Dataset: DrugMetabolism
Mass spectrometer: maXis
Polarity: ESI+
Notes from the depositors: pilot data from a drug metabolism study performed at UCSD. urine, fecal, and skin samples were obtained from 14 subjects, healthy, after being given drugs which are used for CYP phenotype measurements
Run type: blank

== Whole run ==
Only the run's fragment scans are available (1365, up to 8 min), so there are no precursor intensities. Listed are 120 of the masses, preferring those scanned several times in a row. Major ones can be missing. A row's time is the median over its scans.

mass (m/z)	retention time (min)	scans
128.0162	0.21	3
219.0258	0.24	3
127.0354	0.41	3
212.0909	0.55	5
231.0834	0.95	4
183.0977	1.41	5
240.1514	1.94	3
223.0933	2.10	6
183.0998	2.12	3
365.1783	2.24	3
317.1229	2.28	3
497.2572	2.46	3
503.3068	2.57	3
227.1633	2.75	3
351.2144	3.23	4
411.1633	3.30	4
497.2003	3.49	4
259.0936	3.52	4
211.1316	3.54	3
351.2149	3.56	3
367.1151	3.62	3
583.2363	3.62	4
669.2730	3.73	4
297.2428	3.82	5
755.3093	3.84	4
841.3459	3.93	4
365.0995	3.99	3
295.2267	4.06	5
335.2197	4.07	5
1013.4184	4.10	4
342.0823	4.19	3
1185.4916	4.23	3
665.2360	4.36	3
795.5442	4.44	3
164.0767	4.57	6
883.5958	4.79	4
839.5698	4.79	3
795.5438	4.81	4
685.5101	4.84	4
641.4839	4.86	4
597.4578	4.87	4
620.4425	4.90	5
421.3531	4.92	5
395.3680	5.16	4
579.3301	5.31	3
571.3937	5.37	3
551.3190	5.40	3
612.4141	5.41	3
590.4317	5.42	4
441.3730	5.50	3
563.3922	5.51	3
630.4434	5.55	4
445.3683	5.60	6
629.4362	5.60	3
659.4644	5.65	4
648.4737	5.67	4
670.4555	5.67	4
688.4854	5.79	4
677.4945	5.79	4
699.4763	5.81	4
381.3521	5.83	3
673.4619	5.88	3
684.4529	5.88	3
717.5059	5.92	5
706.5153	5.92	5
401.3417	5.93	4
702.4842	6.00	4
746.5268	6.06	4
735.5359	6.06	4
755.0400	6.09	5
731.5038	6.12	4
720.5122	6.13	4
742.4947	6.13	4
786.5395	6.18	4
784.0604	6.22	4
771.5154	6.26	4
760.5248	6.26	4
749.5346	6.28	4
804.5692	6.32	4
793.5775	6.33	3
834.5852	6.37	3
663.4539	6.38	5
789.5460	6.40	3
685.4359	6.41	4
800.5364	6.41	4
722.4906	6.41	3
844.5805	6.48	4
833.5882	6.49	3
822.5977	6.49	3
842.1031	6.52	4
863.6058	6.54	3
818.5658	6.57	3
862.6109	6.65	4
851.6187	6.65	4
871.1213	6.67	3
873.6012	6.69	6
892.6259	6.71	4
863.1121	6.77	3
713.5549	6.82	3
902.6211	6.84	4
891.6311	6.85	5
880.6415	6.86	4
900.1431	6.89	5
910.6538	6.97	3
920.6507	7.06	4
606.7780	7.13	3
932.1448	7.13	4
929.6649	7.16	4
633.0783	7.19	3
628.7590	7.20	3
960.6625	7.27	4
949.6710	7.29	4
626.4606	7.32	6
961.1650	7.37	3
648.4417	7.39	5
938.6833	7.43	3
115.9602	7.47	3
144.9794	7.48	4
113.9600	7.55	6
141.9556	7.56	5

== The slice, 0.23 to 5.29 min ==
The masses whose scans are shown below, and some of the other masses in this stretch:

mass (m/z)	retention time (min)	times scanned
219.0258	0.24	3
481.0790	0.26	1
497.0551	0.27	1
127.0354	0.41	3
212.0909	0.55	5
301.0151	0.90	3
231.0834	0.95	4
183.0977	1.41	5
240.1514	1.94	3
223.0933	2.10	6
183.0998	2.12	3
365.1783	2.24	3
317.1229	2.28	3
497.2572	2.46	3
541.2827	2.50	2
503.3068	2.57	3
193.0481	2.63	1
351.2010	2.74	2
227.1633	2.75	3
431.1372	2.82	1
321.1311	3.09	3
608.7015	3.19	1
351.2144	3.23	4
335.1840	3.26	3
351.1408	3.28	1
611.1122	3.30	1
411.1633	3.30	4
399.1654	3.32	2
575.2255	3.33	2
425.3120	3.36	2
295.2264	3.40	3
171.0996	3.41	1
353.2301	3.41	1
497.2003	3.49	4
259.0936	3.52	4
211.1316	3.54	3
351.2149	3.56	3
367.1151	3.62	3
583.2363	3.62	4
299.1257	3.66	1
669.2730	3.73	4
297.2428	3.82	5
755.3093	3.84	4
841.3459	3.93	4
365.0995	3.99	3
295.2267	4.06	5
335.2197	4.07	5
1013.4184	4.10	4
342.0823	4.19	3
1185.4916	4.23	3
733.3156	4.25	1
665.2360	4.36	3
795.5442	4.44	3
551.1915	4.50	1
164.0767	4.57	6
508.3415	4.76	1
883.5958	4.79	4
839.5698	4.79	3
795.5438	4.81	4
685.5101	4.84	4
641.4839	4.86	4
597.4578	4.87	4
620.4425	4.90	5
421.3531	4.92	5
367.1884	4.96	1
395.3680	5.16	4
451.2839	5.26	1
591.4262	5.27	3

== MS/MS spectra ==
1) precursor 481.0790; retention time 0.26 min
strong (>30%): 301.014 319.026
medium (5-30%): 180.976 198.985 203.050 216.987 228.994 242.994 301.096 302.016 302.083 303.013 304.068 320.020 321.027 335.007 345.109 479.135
Mass differences fit C6H10O5 to 319.026, C6H12O6 to 301.014.

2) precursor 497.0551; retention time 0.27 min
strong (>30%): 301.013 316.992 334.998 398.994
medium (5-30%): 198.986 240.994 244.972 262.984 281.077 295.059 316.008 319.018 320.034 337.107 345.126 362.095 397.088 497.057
Mass differences fit C6H10O5 to 334.998, C6H12O6 to 316.992.

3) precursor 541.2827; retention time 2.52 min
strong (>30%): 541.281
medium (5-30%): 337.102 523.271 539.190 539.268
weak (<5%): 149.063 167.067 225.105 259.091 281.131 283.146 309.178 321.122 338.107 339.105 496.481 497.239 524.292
Ion C30H34FN8O+; neutral C30H33FN8O, RDBE 18; structure open.
Peak assignments:
- 225.105: C16H14F+
- 259.091: C19H12F+
- 309.178: C17H21N6+
- 337.102: C24H14FO+
- 497.239: C29H30FN6O+ loss of CH4N2
- 523.271: C30H32FN8+ loss of H2O
- 541.281: precursor

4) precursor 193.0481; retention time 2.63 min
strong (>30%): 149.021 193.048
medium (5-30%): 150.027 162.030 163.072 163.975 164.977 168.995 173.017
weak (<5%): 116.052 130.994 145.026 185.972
Candidate ion formulas, none certain: C10H9O4+ 0.58. Top candidate: [M+H]+ of C10H8O4. If C10H9O4+: fragments: 149.021 C8H5O3+, 145.026 C9H5O2+.

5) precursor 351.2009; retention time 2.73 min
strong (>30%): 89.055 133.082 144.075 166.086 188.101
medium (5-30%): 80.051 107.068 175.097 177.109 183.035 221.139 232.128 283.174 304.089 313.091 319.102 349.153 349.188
By mass alone: 144.075 C5H10N3O2+, 80.051 C5H6N+.

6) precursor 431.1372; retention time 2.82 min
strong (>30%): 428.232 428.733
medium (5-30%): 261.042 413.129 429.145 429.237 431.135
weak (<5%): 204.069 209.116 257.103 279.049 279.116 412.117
Ion formula probably C20H23N4O5S+. This ion alone may not settle the call. Much of the strong signal is not assigned to this ion.

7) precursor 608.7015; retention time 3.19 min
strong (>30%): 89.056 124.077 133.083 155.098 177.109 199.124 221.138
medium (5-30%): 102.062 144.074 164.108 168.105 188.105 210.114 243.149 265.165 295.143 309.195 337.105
By mass alone: 124.077 C7H10NO+.

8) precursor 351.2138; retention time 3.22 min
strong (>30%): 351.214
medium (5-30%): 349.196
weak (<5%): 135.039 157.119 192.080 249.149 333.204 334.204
Ion formula probably C18H32NaO5+.

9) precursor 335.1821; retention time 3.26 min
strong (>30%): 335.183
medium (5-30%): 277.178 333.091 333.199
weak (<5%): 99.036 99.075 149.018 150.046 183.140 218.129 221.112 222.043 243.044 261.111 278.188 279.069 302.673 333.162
Ion formula probably C17H28NaO5+. This ion alone may not settle the call.

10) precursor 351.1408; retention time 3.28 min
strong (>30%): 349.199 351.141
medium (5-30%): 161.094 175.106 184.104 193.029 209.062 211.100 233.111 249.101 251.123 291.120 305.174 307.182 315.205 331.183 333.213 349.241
Mass differences fit C2H4O2 to 291.120, C6H8O6 to 175.106.

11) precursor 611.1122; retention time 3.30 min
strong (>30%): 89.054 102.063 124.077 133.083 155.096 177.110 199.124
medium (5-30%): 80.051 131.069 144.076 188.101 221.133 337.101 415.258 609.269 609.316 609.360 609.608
By mass alone: 124.077 C7H10NO+, 80.051 C5H6N+.

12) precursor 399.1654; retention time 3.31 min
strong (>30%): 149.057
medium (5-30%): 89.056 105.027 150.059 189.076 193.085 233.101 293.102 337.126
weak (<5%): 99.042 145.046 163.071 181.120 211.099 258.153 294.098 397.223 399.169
Composition C19H27O9+; not identified further. This scan alone may not settle the call. Much of the strong signal is not assigned to this ion.

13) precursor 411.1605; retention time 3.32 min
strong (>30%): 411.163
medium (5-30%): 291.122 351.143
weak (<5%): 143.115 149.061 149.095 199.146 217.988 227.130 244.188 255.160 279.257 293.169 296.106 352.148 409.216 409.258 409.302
Ion formula probably C18H28NaO9+. This scan alone may not settle the call. Estimated probability 0.75.
Peak assignments:
- 149.061: C9H9O2+
- 149.095: C10H13O+
- 255.160: C14H23O4+
- 293.169: C15H26NaO4+
- 411.163: precursor

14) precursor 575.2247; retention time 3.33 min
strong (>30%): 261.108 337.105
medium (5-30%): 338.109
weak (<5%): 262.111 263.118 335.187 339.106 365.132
Ion formula probably C31H36NaO9+. Estimated probability 0.60.

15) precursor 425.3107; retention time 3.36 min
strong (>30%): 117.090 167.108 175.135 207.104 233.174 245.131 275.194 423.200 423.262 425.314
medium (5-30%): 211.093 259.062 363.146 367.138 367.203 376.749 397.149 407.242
Tentatively PPG (7), CC(O)COC(C)COC(C)COC(C)COC(C)COC(C)COC(C)CO (C21H44O8, [M+H]+). Much of the strong signal is not assigned to this ion.

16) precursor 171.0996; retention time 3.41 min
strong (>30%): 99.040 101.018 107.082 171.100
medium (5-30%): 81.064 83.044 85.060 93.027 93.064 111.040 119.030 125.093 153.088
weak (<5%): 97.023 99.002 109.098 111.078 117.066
Composition C9H15O3+; not identified further. This scan alone may not settle the call. Much of the strong signal is not assigned to this ion.

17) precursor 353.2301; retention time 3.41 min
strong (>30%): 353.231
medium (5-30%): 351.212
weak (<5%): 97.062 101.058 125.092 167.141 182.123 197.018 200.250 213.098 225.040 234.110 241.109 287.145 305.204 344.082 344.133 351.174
Ion formula probably C20H33O5+. This spectrum alone may not be enough to confirm it.

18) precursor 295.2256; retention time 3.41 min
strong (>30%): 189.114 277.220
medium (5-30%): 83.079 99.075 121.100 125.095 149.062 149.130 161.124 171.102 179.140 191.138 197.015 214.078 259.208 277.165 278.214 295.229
Ion formula probably C18H31O3+. Much of the strong signal is not assigned to this ion.

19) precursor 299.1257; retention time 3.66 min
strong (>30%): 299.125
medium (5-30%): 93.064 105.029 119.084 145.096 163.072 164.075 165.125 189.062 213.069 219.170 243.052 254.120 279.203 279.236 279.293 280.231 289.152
Ion formula probably C16H20NaO4+. This ion alone may not settle the call.

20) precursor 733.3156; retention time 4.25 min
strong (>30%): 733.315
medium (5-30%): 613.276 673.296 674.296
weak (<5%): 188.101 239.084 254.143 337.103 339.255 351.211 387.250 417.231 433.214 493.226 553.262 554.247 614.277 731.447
Mass differences fit C2H4O2 to 673.296.

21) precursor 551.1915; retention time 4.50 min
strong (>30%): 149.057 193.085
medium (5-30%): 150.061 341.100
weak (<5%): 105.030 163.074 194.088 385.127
Likely formula C30H30O10 ([M+H]+, ion C30H31O10+). Estimated probability 0.98. Class: Benzene and substituted derivatives.
Peak assignments:
- 149.057: C9H9O2+
- 193.085: C11H13O3+
- 341.100: C19H17O6+
Chance of each structure for C30H30O10 [M+H]+:
- O=C(OCCOCCOC(=O)c1ccccc1C(=O)OCCOCCOC(=O)c1ccccc1)c1ccccc1 (in silico) (0.22)
- not listed (0.78)

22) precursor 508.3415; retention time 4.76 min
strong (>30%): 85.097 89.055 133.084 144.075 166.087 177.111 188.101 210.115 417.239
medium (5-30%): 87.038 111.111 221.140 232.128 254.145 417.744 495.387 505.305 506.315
By mass alone: 144.075 C5H10N3O2+.

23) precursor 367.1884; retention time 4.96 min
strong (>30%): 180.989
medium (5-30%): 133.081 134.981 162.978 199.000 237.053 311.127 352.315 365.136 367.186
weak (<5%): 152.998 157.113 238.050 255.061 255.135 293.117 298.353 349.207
Likely formula C16H31O7P ([M+H]+, ion C16H32O7P+). Estimated probability 0.89. Class: Organic phosphonic acids and derivatives.
Peak assignments:
- 162.978: C4H4O5P+
- 180.989: C4H6O6P+
- 237.053: C8H14O6P+
- 311.127: C12H24O7P+ loss of C4H8
- 367.186: precursor
Chance of each structure for C16H31O7P [M+H]+:
- CCCCOC(=O)CC(C(=O)O)P(=O)(OCCCC)OCCCC (in silico) (0.07)
- CCCCOC(=O)CC(C(=O)OCCCC)P(=O)(OCC)OCC (in silico) (0.05)
- not listed (0.88)

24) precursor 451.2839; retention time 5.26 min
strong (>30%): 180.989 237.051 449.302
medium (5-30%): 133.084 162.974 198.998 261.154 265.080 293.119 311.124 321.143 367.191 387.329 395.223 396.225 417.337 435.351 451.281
Ion formula probably C24H44KO5+. This ion alone may not settle the call. Estimated probability 0.61.
Peak assignments:
- 180.989: C6H6KO4+
- 198.998: C6H8KO5+
- 265.080: C12H18KO4+
- 311.124: C14H24KO5+
- 321.143: C16H26KO4+
- 451.281: precursor

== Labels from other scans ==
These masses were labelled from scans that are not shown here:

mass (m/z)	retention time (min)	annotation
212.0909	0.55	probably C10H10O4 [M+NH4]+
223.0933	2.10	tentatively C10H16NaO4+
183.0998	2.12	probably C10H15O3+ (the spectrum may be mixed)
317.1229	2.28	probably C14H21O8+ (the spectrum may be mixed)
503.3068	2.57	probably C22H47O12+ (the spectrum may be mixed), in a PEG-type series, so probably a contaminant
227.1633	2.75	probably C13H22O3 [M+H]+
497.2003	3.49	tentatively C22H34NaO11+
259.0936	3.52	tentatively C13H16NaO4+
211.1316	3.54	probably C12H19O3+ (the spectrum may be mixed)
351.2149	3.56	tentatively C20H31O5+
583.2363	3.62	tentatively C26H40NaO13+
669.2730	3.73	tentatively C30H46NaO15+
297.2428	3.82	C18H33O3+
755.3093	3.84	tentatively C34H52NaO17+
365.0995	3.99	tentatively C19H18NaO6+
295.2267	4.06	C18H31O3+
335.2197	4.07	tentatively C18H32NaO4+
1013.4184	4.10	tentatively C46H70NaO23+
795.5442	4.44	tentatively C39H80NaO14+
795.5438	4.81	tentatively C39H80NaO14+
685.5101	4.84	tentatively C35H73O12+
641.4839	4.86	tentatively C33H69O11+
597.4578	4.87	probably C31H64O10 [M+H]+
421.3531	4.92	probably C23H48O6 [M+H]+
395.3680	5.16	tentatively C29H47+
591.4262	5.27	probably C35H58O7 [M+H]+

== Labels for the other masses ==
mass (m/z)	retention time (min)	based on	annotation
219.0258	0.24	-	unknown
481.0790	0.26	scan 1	unknown
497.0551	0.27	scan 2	unknown
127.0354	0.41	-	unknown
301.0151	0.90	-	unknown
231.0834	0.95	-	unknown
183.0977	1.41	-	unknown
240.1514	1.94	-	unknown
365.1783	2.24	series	likely a PEG-type polymer or detergent, in a series 44.026 Da apart in neutral mass
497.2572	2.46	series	likely a PEG-type polymer or detergent, in a series 44.026 Da apart in neutral mass
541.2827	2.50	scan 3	C30H34FN8O+
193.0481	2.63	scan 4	unknown
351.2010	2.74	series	likely a PEG-type polymer or detergent, in a series 44.026 Da apart in neutral mass
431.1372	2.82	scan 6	tentatively C20H23N4O5S+ (the spectrum may be mixed)
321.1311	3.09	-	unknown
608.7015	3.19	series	likely a PEG-type polymer or detergent, in a series 44.026 Da apart in neutral mass
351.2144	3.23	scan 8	tentatively C18H32NaO5+
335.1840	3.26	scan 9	tentatively C17H28NaO5+
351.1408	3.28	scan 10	unknown
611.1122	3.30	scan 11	unknown
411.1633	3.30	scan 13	tentatively C18H28NaO9+
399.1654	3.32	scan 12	probably C19H27O9+ (the spectrum may be mixed)
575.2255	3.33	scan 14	tentatively C31H36NaO9+
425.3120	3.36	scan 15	tentatively PPG (7), C21H44O8 [M+H]+ (the spectrum may be mixed), usually a lab contaminant
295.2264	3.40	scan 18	tentatively C18H31O3+ (the spectrum may be mixed)
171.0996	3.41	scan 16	probably C9H15O3+ (the spectrum may be mixed)
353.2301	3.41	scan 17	tentatively C20H33O5+
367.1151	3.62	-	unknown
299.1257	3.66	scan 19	tentatively C16H20NaO4+
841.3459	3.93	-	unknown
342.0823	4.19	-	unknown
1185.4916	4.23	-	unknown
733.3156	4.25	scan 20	unknown
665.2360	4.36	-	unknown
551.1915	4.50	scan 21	probably C30H30O10 [M+H]+
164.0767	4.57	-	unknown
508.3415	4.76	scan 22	unknown
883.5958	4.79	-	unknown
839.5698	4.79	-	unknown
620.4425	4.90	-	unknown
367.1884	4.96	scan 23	probably C16H31O7P [M+H]+
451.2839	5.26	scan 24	tentatively C24H44KO5+